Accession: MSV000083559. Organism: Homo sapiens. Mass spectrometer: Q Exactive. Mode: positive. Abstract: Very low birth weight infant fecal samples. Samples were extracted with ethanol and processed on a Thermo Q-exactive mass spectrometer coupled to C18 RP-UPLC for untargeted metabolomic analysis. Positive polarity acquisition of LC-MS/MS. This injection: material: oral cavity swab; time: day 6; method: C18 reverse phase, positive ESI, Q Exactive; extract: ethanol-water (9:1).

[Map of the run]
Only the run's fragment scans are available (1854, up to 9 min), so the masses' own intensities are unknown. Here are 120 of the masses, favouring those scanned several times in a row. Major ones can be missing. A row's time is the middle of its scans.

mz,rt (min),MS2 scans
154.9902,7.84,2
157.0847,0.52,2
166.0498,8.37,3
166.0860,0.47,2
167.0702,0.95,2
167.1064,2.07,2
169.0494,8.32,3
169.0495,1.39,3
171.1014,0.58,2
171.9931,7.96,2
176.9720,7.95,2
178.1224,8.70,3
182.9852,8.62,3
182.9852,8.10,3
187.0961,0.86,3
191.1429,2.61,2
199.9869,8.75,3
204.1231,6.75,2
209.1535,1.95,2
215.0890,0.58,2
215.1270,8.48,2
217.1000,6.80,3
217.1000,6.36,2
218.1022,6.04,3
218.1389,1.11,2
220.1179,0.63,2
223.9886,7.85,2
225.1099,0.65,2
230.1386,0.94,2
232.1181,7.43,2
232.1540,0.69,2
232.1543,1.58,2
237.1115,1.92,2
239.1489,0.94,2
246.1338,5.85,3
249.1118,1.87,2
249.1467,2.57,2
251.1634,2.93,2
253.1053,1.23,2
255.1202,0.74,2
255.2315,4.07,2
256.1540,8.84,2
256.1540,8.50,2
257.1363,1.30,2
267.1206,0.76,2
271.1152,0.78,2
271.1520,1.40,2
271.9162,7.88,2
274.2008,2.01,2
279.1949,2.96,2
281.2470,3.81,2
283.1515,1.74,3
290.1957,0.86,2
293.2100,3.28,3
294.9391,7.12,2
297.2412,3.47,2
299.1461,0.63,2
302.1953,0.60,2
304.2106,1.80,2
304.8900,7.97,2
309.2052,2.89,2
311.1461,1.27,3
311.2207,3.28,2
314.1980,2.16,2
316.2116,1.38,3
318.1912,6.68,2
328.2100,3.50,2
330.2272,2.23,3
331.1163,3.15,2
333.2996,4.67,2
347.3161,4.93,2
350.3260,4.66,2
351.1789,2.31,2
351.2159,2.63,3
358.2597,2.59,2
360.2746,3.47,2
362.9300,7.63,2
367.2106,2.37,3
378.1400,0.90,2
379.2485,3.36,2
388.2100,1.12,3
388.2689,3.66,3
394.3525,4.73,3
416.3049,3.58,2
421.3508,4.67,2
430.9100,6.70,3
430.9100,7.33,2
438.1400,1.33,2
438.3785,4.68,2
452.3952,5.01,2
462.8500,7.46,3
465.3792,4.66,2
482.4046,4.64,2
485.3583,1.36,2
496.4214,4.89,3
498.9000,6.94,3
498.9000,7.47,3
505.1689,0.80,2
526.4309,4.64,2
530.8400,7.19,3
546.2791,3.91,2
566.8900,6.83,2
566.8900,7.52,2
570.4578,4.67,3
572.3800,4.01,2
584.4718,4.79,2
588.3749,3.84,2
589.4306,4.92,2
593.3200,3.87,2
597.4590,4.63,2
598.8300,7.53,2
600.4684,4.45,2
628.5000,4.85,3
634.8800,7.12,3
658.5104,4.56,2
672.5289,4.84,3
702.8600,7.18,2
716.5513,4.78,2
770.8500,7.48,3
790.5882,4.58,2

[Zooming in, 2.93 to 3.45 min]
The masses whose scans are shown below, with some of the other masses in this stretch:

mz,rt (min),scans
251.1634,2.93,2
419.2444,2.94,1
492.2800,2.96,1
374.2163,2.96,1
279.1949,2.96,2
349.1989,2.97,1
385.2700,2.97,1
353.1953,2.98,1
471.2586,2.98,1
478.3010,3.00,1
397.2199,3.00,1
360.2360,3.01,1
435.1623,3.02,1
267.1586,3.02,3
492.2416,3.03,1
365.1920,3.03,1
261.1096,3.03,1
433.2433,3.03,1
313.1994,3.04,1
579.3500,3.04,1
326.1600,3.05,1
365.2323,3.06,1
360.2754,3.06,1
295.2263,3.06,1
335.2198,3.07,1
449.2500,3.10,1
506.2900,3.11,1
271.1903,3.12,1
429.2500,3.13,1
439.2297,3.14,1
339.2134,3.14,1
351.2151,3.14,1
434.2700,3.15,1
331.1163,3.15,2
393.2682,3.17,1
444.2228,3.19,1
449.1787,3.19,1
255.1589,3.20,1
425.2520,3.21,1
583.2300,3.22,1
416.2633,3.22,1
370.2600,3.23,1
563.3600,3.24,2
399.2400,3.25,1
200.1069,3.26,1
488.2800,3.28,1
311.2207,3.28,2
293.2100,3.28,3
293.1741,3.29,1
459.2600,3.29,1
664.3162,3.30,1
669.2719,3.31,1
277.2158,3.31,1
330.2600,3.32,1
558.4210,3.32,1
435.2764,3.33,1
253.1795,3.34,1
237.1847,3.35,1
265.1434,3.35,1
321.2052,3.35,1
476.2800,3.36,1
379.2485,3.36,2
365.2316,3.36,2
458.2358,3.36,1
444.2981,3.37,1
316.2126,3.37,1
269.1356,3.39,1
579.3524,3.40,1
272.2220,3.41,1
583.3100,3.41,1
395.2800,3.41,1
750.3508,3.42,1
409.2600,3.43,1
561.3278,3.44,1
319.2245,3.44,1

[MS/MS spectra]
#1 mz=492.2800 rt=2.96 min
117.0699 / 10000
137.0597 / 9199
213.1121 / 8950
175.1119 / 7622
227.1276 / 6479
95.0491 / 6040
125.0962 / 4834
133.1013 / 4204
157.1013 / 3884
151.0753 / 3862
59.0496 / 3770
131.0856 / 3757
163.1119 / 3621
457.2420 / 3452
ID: Tentative composition C23H42NO10+. (p = 0.81).
Annotated peaks:
457.2420: C23H37O9+ (loss of H2O + NH3)
227.1276: C12H19O4+
213.1121: C11H17O4+
175.1119: C12H15O+
163.1119: C11H15O+
157.1013: C12H13+
151.0753: C9H11O2+
137.0597: C8H9O2+
133.1013: C10H13+
131.0856: C10H11+
117.0699: C9H9+
95.0491: C6H7O+
59.0496: C3H7O+

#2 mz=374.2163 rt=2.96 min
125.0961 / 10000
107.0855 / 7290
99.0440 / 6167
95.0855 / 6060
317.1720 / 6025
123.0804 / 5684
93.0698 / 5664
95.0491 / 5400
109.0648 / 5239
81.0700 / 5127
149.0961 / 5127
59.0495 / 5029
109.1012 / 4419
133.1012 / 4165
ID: Tentative composition C18H32NO7+. This scan alone may not settle the call. (p = 0.62).
Annotated peaks:
149.0961: C10H13O+
133.1012: C10H13+
109.1012: C8H13+
109.0648: C7H9O+
107.0855: C8H11+
99.0440: C5H7O2+
95.0855: C7H11+
95.0491: C6H7O+
93.0698: C7H9+
81.0700: C6H9+
59.0495: C3H7O+

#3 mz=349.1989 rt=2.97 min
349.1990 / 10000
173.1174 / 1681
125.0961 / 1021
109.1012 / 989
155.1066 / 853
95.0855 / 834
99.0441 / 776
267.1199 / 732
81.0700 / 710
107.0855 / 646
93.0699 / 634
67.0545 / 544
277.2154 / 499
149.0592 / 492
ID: Tentative composition C18H30NaO5+. (p = 0.67).
Annotated peaks:
349.1990: precursor
267.1199: C12H20NaO5+ (loss of C6H10)
173.1174: C9H17O3+
155.1066: C9H15O2+
149.0592: C9H9O2+
109.1012: C8H13+
107.0855: C8H11+
99.0441: C5H7O2+
95.0855: C7H11+
93.0699: C7H9+
81.0700: C6H9+
67.0545: C5H7+

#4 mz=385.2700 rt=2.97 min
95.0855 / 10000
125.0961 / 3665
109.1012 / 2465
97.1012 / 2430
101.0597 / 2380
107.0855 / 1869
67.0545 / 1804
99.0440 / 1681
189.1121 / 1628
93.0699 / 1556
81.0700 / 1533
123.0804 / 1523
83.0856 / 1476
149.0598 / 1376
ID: Tentative composition C20H37N2O5+. This ion alone may not settle the call. (p = 0.89).
Annotated peaks:
189.1121: C9H17O4+
149.0598: C9H9O2+
109.1012: C8H13+
107.0855: C8H11+
101.0597: C5H9O2+
99.0440: C5H7O2+
97.1012: C7H13+
95.0855: C7H11+
93.0699: C7H9+
83.0856: C6H11+
81.0700: C6H9+
67.0545: C5H7+

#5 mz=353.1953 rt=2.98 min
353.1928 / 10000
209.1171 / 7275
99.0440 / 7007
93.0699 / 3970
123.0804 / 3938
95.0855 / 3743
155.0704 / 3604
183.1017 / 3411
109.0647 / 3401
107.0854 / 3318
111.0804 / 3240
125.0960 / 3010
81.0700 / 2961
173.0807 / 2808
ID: Formula candidates: C19H29O6+ 0.82. If C19H29O6+: assigned product ions: 209.1171 C12H17O3+, 183.1017 C10H15O3+, 173.0807 C8H13O4+, 155.0704 C8H11O3+, 111.0804 C7H11O+, 109.0647 C7H9O+, 107.0854 C8H11+, 99.0440 C5H7O2+, 95.0855 C7H11+, 93.0699 C7H9+, 81.0700 C6H9+. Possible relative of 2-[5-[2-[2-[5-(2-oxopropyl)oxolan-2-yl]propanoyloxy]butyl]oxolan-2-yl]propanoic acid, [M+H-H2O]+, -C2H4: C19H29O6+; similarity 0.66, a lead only.

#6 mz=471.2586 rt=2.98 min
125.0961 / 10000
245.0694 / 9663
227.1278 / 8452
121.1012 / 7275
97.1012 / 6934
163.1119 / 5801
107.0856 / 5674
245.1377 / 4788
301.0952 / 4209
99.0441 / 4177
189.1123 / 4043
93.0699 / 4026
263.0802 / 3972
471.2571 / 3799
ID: Tentative composition C24H39O9+. (p = 0.88).
Annotated peaks:
471.2571: precursor
245.1377: C12H21O5+
227.1278: C12H19O4+
189.1123: C9H17O4+
163.1119: C11H15O+
107.0856: C8H11+
99.0441: C5H7O2+
97.1012: C7H13+
93.0699: C7H9+

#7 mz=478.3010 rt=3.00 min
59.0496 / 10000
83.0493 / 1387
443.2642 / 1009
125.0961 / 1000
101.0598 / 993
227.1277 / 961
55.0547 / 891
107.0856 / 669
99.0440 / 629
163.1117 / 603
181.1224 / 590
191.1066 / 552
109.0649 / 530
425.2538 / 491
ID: Ion C23H44NO9+, likely [M+NH4]+ of C23H40O9; structure open. (p = 0.87).
Annotated peaks:
443.2642: C23H39O8+ (loss of H2O + NH3)
425.2538: C23H37O7+ (loss of 2 H2O + NH3)
227.1277: C12H19O4+
191.1066: C12H15O2+
181.1224: C11H17O2+
163.1117: C11H15O+
109.0649: C7H9O+
107.0856: C8H11+
101.0598: C5H9O2+
99.0440: C5H7O2+
83.0493: C5H7O+
59.0496: C3H7O+
55.0547: C4H7+

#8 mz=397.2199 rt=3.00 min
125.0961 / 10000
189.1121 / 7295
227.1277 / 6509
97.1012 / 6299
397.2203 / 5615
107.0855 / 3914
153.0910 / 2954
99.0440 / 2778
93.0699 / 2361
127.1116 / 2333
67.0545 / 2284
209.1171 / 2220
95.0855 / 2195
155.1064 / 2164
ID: Tentative composition C19H34NaO7+. This ion alone may not settle the call. (p = 0.71).
Annotated peaks:
397.2203: precursor
227.1277: C12H19O4+
209.1171: C12H17O3+
189.1121: C9H17O4+
155.1064: C9H15O2+
153.0910: C9H13O2+
127.1116: C8H15O+
107.0855: C8H11+
99.0440: C5H7O2+
97.1012: C7H13+
95.0855: C7H11+
93.0699: C7H9+
67.0545: C5H7+

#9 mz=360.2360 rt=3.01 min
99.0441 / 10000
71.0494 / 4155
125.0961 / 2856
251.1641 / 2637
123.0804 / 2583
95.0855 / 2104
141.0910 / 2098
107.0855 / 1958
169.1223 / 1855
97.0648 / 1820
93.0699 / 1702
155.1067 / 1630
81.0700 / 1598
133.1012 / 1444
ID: Ion C18H34NO6+, likely [M+NH4]+ of C18H30O6; structure open. This scan alone may not settle the call. (p = 0.82).
Annotated peaks:
251.1641: C15H23O3+
169.1223: C10H17O2+
155.1067: C9H15O2+
141.0910: C8H13O2+
133.1012: C10H13+
107.0855: C8H11+
99.0441: C5H7O2+
97.0648: C6H9O+
95.0855: C7H11+
93.0699: C7H9+
81.0700: C6H9+
71.0494: C4H7O+

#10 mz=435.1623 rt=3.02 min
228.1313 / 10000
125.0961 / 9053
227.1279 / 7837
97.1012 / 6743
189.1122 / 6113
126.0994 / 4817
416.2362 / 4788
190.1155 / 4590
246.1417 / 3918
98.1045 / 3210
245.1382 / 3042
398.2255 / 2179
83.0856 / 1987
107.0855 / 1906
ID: Fragments with one fitting formula: 107.0855 C8H11+, 97.1012 C7H13+, 83.0856 C6H11+.

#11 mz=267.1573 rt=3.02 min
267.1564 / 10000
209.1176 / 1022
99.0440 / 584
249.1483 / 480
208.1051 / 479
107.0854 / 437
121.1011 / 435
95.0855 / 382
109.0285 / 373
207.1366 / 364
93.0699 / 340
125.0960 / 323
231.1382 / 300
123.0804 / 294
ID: Neutral losses: C2H4O2 to 207.1366. Formula candidates: C15H23O4+ 0.78. If C15H23O4+: assigned ions: 249.1483 C15H21O3+, 231.1382 C15H19O2+, 209.1176 C12H17O3+, 109.0285 C6H5O2+, 107.0854 C8H11+, 99.0440 C5H7O2+, 95.0855 C7H11+, 93.0699 C7H9+. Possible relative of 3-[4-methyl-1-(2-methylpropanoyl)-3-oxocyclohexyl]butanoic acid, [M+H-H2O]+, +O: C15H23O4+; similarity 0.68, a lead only.

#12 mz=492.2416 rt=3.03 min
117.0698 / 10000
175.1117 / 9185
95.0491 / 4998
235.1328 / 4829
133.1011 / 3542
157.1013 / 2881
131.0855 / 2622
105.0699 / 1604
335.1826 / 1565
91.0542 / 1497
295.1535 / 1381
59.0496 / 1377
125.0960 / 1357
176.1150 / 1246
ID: Ion C22H38NO11+, likely [M+NH4]+ of C22H34O11; structure open. (p = 0.87).
Annotated peaks:
295.1535: C16H23O5+
235.1328: C14H19O3+
175.1117: C12H15O+
157.1013: C12H13+
133.1011: C10H13+
131.0855: C10H11+
117.0698: C9H9+
105.0699: C8H9+
95.0491: C6H7O+
91.0542: C7H7+
59.0496: C3H7O+

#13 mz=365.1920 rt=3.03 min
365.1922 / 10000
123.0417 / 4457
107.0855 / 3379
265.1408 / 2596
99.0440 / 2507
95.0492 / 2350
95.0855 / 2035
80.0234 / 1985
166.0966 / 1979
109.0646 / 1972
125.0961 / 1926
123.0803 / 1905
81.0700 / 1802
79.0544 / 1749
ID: Comes out with scan 9, and the two masses fit one molecule, C18H30O6, as [M+NH4]+ there and [M+Na]+ here. That would make the ion C18H30NaO6+.
Annotated peaks:
365.1922: precursor
265.1408: C13H22NaO4+
123.0417: C5H8NaO2+
109.0646: C7H9O+
107.0855: C8H11+
99.0440: C5H7O2+
95.0855: C7H11+
95.0492: C6H7O+
81.0700: C6H9+
79.0544: C6H7+

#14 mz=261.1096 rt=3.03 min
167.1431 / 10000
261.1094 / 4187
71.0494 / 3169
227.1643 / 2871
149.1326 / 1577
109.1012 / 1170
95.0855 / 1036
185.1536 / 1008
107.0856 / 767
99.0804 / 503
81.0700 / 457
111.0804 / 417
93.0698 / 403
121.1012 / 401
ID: The ion is C13H18NaO4+. This ion alone may not settle the call. Much of the strong signal is not assigned to this ion.

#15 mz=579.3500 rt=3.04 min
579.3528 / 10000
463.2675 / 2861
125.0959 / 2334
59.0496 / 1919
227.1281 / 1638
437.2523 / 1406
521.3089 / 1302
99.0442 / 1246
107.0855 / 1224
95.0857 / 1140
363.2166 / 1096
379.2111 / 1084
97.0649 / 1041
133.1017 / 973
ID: Fragments with one fitting formula: 133.1017 C10H13+, 107.0855 C8H11+, 99.0442 C5H7O2+, 97.0649 C6H9O+, 95.0857 C7H11+, 59.0496 C3H7O+.

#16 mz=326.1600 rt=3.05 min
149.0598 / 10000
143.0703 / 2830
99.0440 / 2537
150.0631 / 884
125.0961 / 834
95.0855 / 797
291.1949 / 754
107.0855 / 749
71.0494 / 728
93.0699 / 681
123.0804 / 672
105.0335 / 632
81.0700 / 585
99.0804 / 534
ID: Tentative composition C16H24NO6+. This ion alone may not settle the call. (p = 0.58).
Annotated peaks:
149.0598: C9H9O2+
143.0703: C7H11O3+
107.0855: C8H11+
105.0335: C7H5O+
99.0804: C6H11O+
99.0440: C5H7O2+
95.0855: C7H11+
93.0699: C7H9+
81.0700: C6H9+
71.0494: C4H7O+

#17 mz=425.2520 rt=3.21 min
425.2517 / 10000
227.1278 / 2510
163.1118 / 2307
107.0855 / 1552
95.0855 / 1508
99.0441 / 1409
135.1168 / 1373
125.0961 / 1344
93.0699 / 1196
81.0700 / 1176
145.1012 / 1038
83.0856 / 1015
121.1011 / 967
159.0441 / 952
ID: Level 3: related to the [M+H-H2O]+ ion of 2-[5-[2-[2-[5-(2-oxopropyl)oxolan-2-yl]propanoyloxy]butyl]oxolan-2-yl]propanoic acid, CCC(CC1CCC(C(C)C(=O)O)O1)OC(=O)C(C)C1CCC(CC(C)=O)O1, with +C2H4O (+44.0262 Da). Ion formula C23H37O7+. The link is tentative.
Annotated peaks:
425.2517: precursor
227.1278: C12H19O4+
163.1118: C11H15O+
145.1012: C11H13+
135.1168: C10H15+
107.0855: C8H11+
95.0855: C7H11+
93.0699: C7H9+
81.0700: C6H9+

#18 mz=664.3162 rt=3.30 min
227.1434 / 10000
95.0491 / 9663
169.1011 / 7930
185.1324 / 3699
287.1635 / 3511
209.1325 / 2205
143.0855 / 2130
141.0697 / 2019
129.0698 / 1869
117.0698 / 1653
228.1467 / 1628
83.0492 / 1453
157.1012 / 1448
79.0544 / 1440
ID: Ion C30H50NO15+, likely [M+NH4]+ of C30H46O15; structure open. (p = 0.92).
Annotated peaks:
287.1635: C18H23O3+
227.1434: C16H19O+
209.1325: C16H17+
185.1324: C14H17+
169.1011: C13H13+
157.1012: C12H13+
143.0855: C11H11+
141.0697: C11H9+
129.0698: C10H9+
117.0698: C9H9+
95.0491: C6H7O+
83.0492: C5H7O+
79.0544: C6H7+

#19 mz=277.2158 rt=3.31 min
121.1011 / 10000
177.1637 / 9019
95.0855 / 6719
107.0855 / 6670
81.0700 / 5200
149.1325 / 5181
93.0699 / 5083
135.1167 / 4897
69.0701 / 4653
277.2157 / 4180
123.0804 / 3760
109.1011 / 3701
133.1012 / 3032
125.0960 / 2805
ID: The ion is C18H29O2+. (p = 1.00). Class: Prenol lipids.
Annotated peaks:
277.2157: precursor
177.1637: C13H21+
149.1325: C11H17+
135.1167: C10H15+
133.1012: C10H13+
109.1011: C8H13+
107.0855: C8H11+
95.0855: C7H11+
93.0699: C7H9+
81.0700: C6H9+
69.0701: C5H9+

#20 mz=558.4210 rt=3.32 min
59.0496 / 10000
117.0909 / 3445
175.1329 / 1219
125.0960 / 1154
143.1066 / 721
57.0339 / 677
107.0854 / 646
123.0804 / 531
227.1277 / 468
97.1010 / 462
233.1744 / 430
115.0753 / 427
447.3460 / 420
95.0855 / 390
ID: PPG (9), CC(O)COC(C)COC(C)COC(C)COC(C)COC(C)COC(C)COC(C)COC(C)CO; C27H56O10, [M+NH4]+. No standard was run. (p = 0.91). Class: Organooxygen compounds.
Structure candidates for C27H56O10 [M+NH4]+, most likely first:
PPG (9), CC(O)COC(C)COC(C)COC(C)COC(C)COC(C)COC(C)COC(C)COC(C)CO, p=91%
other, p=9%
Annotated peaks:
233.1744: C12H25O4+
227.1277: C12H19O4+
175.1329: C9H19O3+
143.1066: C8H15O2+
117.0909: C6H13O2+
115.0753: C6H11O2+
107.0854: C8H11+
97.1010: C7H13+
59.0496: C3H7O+
57.0339: C3H5O+

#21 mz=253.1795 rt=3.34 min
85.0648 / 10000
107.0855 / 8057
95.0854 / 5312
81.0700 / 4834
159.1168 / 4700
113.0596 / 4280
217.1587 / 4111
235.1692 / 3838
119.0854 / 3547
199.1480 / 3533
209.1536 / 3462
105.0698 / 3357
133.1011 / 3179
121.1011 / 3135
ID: The ion is C15H25O3+. (p = 1.00).
Annotated peaks:
235.1692: C15H23O2+ (loss of H2O)
217.1587: C15H21O+ (loss of 2 H2O)
209.1536: C13H21O2+ (loss of C2H4O)
199.1480: C15H19+ (loss of 3 H2O)
159.1168: C12H15+
133.1011: C10H13+
119.0854: C9H11+
113.0596: C6H9O2+
107.0855: C8H11+
105.0698: C8H9+
95.0854: C7H11+
85.0648: C5H9O+
81.0700: C6H9+

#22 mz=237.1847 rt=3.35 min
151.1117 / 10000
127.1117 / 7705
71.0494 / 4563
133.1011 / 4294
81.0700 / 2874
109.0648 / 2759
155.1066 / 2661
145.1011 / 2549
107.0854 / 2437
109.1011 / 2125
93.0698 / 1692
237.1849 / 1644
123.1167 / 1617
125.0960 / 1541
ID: The ion is C15H25O2+. (p = 1.00).
Annotated peaks:
237.1849: precursor
155.1066: C9H15O2+ (loss of C6H10)
151.1117: C10H15O+ (loss of C5H10O)
133.1011: C10H13+
127.1117: C8H15O+
123.1167: C9H15+
109.1011: C8H13+
109.0648: C7H9O+
107.0854: C8H11+
93.0698: C7H9+
81.0700: C6H9+
71.0494: C4H7O+

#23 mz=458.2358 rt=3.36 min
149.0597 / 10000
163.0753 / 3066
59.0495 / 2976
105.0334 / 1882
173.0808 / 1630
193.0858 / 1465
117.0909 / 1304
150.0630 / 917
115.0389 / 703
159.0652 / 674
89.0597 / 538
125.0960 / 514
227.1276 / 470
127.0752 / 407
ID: Ion C22H36NO9+, likely [M+NH4]+ of C22H32O9; structure open. (p = 0.96). Class: Benzene and substituted derivatives.
Annotated peaks:
227.1276: C12H19O4+
193.0858: C11H13O3+
173.0808: C8H13O4+
163.0753: C10H11O2+
159.0652: C7H11O4+
149.0597: C9H9O2+
127.0752: C7H11O2+
117.0909: C6H13O2+
115.0389: C5H7O3+
105.0334: C7H5O+
89.0597: C4H9O2+
59.0495: C3H7O+

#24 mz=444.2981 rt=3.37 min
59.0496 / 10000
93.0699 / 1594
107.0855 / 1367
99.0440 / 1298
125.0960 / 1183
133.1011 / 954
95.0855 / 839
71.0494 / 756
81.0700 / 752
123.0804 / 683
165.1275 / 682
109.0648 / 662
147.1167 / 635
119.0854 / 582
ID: Ion C23H42NO7+, likely [M+NH4]+ of C23H38O7; structure open. (p = 0.96).
Annotated peaks:
165.1275: C11H17O+
147.1167: C11H15+
133.1011: C10H13+
119.0854: C9H11+
109.0648: C7H9O+
107.0855: C8H11+
99.0440: C5H7O2+
95.0855: C7H11+
93.0699: C7H9+
81.0700: C6H9+
71.0494: C4H7O+
59.0496: C3H7O+

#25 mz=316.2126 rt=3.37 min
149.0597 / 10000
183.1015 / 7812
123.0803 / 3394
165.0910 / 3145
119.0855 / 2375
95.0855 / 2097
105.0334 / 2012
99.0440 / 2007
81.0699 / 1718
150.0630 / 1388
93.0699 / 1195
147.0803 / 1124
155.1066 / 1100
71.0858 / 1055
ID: Ion C16H30NO5+, likely [M+NH4]+ of C16H26O5; structure open. (p = 0.97).
Annotated peaks:
183.1015: C10H15O3+
165.0910: C10H13O2+
155.1066: C9H15O2+
149.0597: C9H9O2+
147.0803: C10H11O+
119.0855: C9H11+
105.0334: C7H5O+
99.0440: C5H7O2+
95.0855: C7H11+
93.0699: C7H9+
81.0699: C6H9+
71.0858: C5H11+

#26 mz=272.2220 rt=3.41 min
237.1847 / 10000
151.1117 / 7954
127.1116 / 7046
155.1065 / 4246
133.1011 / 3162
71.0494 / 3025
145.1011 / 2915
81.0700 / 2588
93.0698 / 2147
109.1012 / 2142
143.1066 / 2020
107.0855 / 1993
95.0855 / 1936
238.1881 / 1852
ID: Ion C15H30NO3+, likely [M+NH4]+ of C15H26O3; structure open. (p = 0.99).
Annotated peaks:
237.1847: C15H25O2+ (loss of H2O + NH3)
155.1065: C9H15O2+
145.1011: C11H13+
143.1066: C8H15O2+
133.1011: C10H13+
127.1116: C8H15O+
109.1012: C8H13+
107.0855: C8H11+
95.0855: C7H11+
93.0698: C7H9+
81.0700: C6H9+
71.0494: C4H7O+

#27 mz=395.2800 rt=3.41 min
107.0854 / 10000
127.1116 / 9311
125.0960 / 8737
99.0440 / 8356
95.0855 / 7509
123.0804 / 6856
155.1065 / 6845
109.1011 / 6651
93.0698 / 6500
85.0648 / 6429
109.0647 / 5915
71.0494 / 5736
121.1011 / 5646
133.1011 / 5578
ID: The ion is C23H39O5+. (p = 0.98).
Annotated peaks:
155.1065: C9H15O2+
133.1011: C10H13+
127.1116: C8H15O+
109.1011: C8H13+
109.0647: C7H9O+
107.0854: C8H11+
99.0440: C5H7O2+
95.0855: C7H11+
93.0698: C7H9+
85.0648: C5H9O+
71.0494: C4H7O+

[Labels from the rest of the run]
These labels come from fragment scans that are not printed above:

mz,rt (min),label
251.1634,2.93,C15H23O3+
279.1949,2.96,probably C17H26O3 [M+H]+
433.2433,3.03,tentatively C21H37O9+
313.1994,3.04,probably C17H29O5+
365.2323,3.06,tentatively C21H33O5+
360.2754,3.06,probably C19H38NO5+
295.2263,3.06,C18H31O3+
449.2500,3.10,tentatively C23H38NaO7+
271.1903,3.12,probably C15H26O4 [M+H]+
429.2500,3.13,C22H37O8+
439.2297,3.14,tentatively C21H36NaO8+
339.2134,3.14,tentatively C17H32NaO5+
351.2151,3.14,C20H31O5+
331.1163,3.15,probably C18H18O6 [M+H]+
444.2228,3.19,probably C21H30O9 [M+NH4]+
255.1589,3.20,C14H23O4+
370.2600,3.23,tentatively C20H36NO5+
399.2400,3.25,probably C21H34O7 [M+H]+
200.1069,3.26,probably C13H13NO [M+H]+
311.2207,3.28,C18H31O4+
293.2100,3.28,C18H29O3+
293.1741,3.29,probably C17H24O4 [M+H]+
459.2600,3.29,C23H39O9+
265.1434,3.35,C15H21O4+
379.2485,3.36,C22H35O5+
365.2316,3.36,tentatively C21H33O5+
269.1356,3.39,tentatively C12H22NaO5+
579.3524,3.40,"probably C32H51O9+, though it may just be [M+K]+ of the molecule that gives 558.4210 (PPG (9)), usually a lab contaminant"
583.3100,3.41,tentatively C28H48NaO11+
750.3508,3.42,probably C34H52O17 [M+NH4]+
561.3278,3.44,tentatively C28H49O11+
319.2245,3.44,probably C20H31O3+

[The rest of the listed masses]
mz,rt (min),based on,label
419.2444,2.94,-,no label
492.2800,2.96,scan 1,tentatively C23H42NO10+
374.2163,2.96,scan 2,tentatively C18H32NO7+
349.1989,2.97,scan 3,tentatively C18H30NaO5+
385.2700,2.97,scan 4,tentatively C20H37N2O5+
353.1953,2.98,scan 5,no label
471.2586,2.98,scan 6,tentatively C24H39O9+
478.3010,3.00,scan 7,probably C23H40O9 [M+NH4]+
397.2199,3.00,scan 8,tentatively C19H34NaO7+
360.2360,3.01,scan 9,probably C18H30O6 [M+NH4]+
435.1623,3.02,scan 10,no label
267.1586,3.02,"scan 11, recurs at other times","no label (perhaps background, or a peak's tail)"
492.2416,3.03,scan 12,probably C22H34O11 [M+NH4]+
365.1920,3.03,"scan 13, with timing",probably [M+Na]+ of the molecule that gives 360.2360 (C18H30O6)
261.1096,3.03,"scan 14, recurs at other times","probably C13H18NaO4+ (the spectrum may be mixed) (perhaps background, or a peak's tail)"
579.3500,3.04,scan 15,no label
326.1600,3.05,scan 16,tentatively C16H24NO6+
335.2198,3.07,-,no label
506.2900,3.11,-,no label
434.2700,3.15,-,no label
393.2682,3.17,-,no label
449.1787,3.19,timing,probably [M+Na]+ of the molecule that gives 444.2228 (C21H30O9)
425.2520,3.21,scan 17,C23H37O7+
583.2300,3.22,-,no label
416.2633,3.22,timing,probably [M+NH4]+ of the molecule that gives 399.2400 (C21H34O7)
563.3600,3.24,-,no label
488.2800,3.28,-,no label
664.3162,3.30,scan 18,probably C30H46O15 [M+NH4]+
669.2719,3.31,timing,probably [M+Na]+ of the molecule that gives 664.3162 (C30H46O15)
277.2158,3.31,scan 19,C18H29O2+
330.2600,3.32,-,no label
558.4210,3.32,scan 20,"PPG (9), C27H56O10 [M+NH4]+, usually a lab contaminant"
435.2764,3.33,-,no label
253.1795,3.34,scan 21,C15H25O3+
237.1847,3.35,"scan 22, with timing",probably [M+H-H2O]+ of the molecule that gives 272.2220 (C15H26O3)
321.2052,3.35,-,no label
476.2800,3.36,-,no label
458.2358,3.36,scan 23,probably C22H32O9 [M+NH4]+
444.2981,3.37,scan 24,probably C23H38O7 [M+NH4]+
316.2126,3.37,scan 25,probably C16H26O5 [M+NH4]+
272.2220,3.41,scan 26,probably C15H26O3 [M+NH4]+
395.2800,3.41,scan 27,C23H39O5+
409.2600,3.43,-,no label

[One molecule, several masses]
- At 3.01 min, 2 masses probably come from one molecule, C18H30O6: 360.2360 [M+NH4]+ and 365.1920 [M+Na]+.
- At 3.19 min, 2 masses probably come from one molecule, C21H30O9: 444.2228 [M+NH4]+ and 449.1787 [M+Na]+.
- At 3.25 min, 2 masses probably come from one molecule, C21H34O7: 399.2400 [M+H]+ and 416.2633 [M+NH4]+.
- At 3.30 min, 2 masses probably come from one molecule, C30H46O15: 664.3162 [M+NH4]+ and 669.2719 [M+Na]+.
- At 3.41 min, 2 masses probably come from one molecule, C15H26O3: 272.2220 [M+NH4]+ and 237.1847 [M+H-H2O]+.